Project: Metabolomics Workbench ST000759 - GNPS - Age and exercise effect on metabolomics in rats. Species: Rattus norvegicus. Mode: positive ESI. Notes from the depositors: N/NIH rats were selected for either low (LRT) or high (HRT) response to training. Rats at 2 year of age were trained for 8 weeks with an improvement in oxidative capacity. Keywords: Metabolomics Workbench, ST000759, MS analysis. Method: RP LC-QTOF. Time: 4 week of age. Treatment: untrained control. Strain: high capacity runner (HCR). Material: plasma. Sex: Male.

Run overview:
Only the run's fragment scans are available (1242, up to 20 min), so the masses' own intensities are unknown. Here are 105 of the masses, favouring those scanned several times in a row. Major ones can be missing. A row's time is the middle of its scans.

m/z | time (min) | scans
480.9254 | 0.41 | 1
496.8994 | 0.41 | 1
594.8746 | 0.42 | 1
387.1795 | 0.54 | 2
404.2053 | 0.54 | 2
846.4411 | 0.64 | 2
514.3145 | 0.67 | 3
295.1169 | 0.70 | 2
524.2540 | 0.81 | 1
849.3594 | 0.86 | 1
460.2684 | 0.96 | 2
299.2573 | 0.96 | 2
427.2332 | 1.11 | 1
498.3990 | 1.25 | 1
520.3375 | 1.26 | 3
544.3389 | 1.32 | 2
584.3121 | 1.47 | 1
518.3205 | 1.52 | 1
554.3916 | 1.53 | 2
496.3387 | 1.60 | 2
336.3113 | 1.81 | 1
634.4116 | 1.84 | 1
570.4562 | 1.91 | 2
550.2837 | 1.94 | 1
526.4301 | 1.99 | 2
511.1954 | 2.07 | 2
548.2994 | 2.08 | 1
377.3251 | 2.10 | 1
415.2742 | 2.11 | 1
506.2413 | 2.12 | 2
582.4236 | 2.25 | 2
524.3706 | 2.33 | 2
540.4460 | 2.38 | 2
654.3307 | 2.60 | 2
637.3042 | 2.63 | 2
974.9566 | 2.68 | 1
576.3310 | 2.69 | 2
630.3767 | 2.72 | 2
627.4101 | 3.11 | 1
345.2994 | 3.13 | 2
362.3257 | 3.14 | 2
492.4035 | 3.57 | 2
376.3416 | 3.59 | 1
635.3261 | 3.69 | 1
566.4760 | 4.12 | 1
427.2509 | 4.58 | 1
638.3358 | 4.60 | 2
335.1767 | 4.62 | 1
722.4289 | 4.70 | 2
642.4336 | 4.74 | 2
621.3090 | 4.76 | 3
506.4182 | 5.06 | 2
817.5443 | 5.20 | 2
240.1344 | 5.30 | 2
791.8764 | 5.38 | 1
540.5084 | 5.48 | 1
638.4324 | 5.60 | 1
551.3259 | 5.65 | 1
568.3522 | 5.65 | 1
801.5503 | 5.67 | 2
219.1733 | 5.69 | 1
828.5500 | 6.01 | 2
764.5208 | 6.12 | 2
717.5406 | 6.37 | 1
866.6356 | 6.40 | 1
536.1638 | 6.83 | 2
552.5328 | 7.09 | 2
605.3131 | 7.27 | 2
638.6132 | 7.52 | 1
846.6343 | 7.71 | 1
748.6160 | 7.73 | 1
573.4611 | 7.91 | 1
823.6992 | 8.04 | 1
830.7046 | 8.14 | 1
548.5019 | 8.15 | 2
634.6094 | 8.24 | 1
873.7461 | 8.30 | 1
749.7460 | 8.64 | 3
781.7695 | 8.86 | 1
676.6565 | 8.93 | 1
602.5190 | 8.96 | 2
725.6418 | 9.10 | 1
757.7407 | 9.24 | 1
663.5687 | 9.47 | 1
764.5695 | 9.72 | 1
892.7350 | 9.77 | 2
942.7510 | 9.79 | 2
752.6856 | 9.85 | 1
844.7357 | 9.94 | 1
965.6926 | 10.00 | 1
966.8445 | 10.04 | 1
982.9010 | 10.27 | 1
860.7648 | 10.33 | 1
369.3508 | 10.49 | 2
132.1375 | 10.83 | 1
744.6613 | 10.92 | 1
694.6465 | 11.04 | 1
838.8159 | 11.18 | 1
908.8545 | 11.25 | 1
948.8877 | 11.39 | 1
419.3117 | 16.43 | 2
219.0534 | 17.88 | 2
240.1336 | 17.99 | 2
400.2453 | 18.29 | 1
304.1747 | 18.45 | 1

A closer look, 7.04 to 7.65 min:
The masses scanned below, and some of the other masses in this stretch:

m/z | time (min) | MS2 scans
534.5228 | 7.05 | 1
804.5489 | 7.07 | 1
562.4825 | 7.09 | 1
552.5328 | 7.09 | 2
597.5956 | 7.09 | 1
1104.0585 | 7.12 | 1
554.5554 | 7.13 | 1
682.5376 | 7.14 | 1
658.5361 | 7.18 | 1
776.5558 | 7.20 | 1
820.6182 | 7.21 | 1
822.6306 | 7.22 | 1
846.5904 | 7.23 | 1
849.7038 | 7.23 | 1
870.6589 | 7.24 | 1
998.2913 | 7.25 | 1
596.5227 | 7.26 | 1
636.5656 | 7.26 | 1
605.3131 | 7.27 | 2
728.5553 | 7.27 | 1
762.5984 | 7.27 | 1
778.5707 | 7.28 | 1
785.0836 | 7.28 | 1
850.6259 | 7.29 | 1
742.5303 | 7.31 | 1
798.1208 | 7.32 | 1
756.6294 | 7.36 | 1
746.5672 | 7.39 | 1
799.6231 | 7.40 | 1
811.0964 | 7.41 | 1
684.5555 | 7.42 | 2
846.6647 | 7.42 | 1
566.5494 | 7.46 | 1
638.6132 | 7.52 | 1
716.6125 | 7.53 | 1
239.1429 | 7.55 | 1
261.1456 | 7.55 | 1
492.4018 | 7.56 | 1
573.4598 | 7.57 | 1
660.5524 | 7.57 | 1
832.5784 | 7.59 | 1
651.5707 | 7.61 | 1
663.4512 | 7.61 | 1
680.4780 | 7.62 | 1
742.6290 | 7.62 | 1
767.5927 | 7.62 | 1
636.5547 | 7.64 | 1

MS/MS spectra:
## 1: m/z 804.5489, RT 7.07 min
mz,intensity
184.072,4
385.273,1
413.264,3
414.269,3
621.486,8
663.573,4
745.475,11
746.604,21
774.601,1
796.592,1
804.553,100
Best ion formula, uncertain: C44H80NNaO8P+. (p = 0.71).
Peaks: 745.475: C41H71NaO8P+ (C3H9N lost); 804.553: C44H80NNaO8P+ precursor

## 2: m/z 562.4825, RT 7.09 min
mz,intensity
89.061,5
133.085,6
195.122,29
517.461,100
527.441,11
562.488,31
Best ion formula, uncertain: C35H64NO4+. (p = 0.76).
Possible structures for C35H60O4 [M+NH4]+ (probability): CC(C)CCCC1(C)C(CCC(C)C)CC2(CCC(C)C)C(=O)C1(C(=O)C(C)C)C(=O)C(CCC(C)C)=C2O (17%); something else (83%)
Peaks: 517.461: C34H61O3+ (CH3NO lost); 562.488: C35H64NO4+ precursor

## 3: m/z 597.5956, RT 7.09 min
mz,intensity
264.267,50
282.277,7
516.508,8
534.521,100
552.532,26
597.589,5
Reads as inorganic or metal-containing ion. (p = 0.80)

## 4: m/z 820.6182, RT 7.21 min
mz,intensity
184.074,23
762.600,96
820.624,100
Best ion formula, uncertain: C48H87NO7P+. This scan alone may not settle the call.

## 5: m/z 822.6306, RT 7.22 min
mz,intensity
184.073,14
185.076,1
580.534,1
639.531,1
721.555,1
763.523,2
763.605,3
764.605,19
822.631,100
Level 3: PC O-40:5 | C48H88NO7P | [M+H]+. Only the total of carbons and double bonds is known.
Peaks: 184.073: C5H15NO4P+; 639.531: C35H76O7P+; 721.555: C43H78O6P+; 763.605: C46H84O6P+ (C2H5NO lost); 764.605: C46H85O6P+•; 822.631: C48H89NO7P+ precursor

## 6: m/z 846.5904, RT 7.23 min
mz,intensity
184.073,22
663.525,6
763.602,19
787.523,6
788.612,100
Best ion formula, uncertain: C47H86NNaO8P+. This scan alone may not settle the call.

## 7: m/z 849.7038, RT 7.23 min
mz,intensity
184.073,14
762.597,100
Ion formula C47H98N2O8P+; adduct and structure open. (p = 0.96).
Peaks: 184.073: C5H15NO4P+; 762.597: C42H85NO8P+ (C5H13N lost)

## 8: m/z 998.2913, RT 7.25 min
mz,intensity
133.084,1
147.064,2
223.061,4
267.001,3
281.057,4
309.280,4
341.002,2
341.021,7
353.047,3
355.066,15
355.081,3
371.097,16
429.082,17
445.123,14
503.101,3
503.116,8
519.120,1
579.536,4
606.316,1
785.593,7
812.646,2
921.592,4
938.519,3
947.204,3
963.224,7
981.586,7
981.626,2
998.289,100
Reads as siloxane background ion. This scan alone may not settle the call. (p = 0.93)

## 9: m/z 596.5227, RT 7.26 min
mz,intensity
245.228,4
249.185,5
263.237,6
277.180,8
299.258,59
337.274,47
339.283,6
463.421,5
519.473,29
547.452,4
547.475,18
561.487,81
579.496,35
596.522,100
The fragments point to diacylglycerol: DG 15:0_18:2, C36H66O5, [M+NH4]+.
Peaks: 245.228: C18H29+; 249.185: C16H25O2+; 263.237: C18H31O+; 277.180: C17H25O3+; 299.258: C18H35O3+; 337.274: C21H37O3+; 547.475: C35H63O4+; 561.487: C36H65O4+ (H2O + NH3 lost); 579.496: C36H67O5+ (NH3 lost); 596.522: C36H70NO5+ precursor

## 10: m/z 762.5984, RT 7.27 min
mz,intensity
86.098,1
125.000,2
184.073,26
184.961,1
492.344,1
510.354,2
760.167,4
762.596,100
Fragments are those of a phosphatidylcholine. Mass fits PC 34:0, C42H84NO8P, as [M+H]+.
Peaks: 125.000: C2H6O4P+; 184.073: C5H15NO4P+; 492.344: C25H51NO6P+; 510.354: C25H53NO7P+; 762.596: C42H85NO8P+ precursor

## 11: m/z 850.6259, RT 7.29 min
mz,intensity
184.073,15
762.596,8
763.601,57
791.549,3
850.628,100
Best ion formula, uncertain: C49H89NO8P+.
Peaks: 184.073: C5H15NO4P+; 763.601: C46H84O6P+ (C3H5NO2 lost); 850.628: C49H89NO8P+ precursor

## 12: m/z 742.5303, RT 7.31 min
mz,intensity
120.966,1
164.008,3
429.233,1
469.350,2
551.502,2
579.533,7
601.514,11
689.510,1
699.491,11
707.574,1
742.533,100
Tentatively the lipid PE 34:0 (C39H78NO8P, [M+Na]+). (p = 0.65).
Peaks: 164.008: C2H8NNaO4P+; 601.514: C37H70NaO4+; 699.491: C37H73NaO8P+ (C2H5N lost); 742.533: C39H78NNaO8P+ precursor

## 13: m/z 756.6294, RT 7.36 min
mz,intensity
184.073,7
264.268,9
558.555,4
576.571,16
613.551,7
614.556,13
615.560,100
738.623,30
C44H86NO8+; most likely C44H85NO8 as [M+H]+. No structure assigned. (p = 0.93).
Peaks: 264.268: C18H34N+; 576.571: C38H74NO2+; 615.560: C37H75O6+; 738.623: C44H84NO7+ (H2O lost)

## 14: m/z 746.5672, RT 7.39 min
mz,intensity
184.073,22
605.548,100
Ion formula C41H81NO8P+; adduct and structure open. (p = 1.00). Class: Glycerophospholipids.
Peaks: 184.073: C5H15NO4P+; 605.548: C39H73O4+

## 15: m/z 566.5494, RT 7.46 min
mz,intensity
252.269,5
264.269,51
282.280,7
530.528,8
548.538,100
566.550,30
Fragments are those of a ceramide. Mass fits Cer 18:1;O2/18:0, C36H71NO3, as [M+H]+.
Peaks: 252.269: C17H34N+; 264.269: C18H34N+; 282.280: C18H36NO+; 530.528: C36H68NO+ (2 H2O lost); 548.538: C36H70NO2+ (H2O lost); 566.550: C36H72NO3+ precursor

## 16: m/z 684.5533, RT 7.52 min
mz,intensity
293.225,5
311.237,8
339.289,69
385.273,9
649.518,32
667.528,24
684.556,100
[M+NH4]+ of DG 18:1_22:6, C43H70O5 (rule-based lipid annotation).
Peaks: 293.225: C22H29+; 311.237: C22H31O+; 339.289: C21H39O3+; 385.273: C25H37O3+; 649.518: C43H69O4+ (H2O + NH3 lost); 667.528: C43H71O5+ (NH3 lost); 684.556: C43H74NO5+ precursor

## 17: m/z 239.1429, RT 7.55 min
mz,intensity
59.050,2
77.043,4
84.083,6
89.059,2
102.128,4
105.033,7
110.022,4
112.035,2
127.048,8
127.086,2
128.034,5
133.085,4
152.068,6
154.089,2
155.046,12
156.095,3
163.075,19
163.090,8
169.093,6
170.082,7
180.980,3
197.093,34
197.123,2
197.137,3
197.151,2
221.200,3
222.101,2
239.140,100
Small ions: 102.128 C6H16N+.

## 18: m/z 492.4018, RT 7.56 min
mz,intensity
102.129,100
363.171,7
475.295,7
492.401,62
Small ions: 102.129 C6H16N+. Ranked ion formulas (unconfirmed): C30H54NO4+ 0.52. Top candidate: [M+H]+ of C30H53NO4.

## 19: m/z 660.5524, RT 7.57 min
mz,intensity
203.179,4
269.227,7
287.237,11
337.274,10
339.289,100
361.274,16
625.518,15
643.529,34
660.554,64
Fragments are those of a diacylglycerol. Mass fits DG 18:1_20:4, C41H70O5, as [M+NH4]+.
Peaks: 203.179: C15H23+; 269.227: C20H29+; 287.237: C20H31O+; 337.274: C21H37O3+; 339.289: C21H39O3+; 361.274: C23H37O3+; 625.518: C41H69O4+ (H2O + NH3 lost); 643.529: C41H71O5+ (NH3 lost); 660.554: C41H74NO5+ precursor

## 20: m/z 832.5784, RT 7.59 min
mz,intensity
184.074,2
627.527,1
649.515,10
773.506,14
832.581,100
C46H84NNaO8P+; most likely C46H84NO8P as [M+Na]+. No structure assigned. (p = 0.80). Class: Glycerophospholipids.
Peaks: 773.506: C43H75NaO8P+ (C3H9N lost); 832.581: C46H84NNaO8P+ precursor

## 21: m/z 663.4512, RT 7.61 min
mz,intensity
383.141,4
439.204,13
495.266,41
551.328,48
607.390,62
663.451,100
Tris(2,4-di-tert-butylphenyl)phosphate, C42H63O4P, [M+H]+, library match (level 2). SMILES CC(C)(C)c1ccc(OP(=O)(Oc2ccc(C(C)(C)C)cc2C(C)(C)C)Oc2ccc(C(C)(C)C)cc2C(C)(C)C)c(C(C)(C)C)c1.
Peaks: 383.141: C22H24O4P+; 439.204: C26H32O4P+; 495.266: C30H40O4P+; 551.328: C34H48O4P+; 607.390: C38H56O4P+ (C4H8 lost); 663.451: C42H64O4P+ precursor

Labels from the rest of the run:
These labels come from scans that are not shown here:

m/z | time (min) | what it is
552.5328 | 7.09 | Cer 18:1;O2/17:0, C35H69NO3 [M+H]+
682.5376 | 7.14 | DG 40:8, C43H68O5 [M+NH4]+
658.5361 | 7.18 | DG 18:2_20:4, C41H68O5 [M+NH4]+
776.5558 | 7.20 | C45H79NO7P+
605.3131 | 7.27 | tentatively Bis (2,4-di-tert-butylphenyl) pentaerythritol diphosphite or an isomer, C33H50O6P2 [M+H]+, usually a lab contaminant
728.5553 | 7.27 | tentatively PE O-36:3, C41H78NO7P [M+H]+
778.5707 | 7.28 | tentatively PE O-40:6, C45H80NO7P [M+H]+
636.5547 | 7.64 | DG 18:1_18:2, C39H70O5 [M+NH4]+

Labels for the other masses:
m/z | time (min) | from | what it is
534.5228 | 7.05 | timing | probably [M+H-H2O]+ of the molecule that gives 552.5328 (Cer 18:1;O2/17:0)
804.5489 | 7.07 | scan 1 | tentatively C44H80NNaO8P+
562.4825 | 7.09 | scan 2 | tentatively C35H64NO4+
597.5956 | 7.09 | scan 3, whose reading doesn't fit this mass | unknown
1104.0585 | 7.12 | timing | probably [2M+H]+ of the molecule that gives 552.5328 (Cer 18:1;O2/17:0)
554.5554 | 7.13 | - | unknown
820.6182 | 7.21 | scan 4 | tentatively C48H87NO7P+
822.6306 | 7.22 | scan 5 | PC O-40:5, C48H88NO7P [M+H]+
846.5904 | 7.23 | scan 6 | tentatively C47H86NNaO8P+
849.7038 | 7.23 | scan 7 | C47H98N2O8P+
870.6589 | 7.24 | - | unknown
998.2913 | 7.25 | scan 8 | probably a siloxane background ion
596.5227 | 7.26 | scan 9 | DG 15:0_18:2, C36H66O5 [M+NH4]+
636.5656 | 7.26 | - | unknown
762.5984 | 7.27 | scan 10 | PC 34:0, C42H84NO8P [M+H]+
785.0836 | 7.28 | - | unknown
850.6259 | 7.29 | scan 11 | tentatively C49H89NO8P+
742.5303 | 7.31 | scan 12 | tentatively PE 34:0, C39H78NO8P [M+Na]+
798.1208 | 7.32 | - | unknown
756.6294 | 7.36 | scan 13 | probably C44H85NO8 [M+H]+
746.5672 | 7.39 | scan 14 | C41H81NO8P+
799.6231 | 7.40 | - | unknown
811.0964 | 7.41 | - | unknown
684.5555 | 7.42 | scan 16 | DG 18:1_22:6, C43H70O5 [M+NH4]+
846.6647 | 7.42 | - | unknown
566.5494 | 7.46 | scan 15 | Cer 18:1;O2/18:0, C36H71NO3 [M+H]+
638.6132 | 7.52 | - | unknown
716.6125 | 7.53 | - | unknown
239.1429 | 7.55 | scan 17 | unknown
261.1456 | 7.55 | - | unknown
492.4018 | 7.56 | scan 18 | unknown
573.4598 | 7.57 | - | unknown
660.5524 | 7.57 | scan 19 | DG 18:1_20:4, C41H70O5 [M+NH4]+
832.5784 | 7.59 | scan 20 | probably C46H84NO8P [M+Na]+
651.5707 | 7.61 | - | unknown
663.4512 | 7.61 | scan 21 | putatively Tris(2,4-di-tert-butylphenyl)phosphate, C42H63O4P [M+H]+, usually a lab contaminant
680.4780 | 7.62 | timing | probably [M+NH4]+ of the molecule that gives 663.4512 (putatively Tris(2,4-di-tert-butylphenyl)phosphate), usually a lab contaminant
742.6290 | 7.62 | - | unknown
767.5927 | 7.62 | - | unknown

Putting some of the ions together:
- At 7.09 min, 3 masses probably come from one molecule, Cer 18:1;O2/17:0 (C35H69NO3): 552.5328 [M+H]+, 534.5228 [M+H-H2O]+ and 1104.0585 [2M+H]+.
- At 7.61 min, 2 masses probably come from one molecule, putatively Tris(2,4-di-tert-butylphenyl)phosphate (C42H63O4P), usually a lab contaminant: 663.4512 [M+H]+ and 680.4780 [M+NH4]+.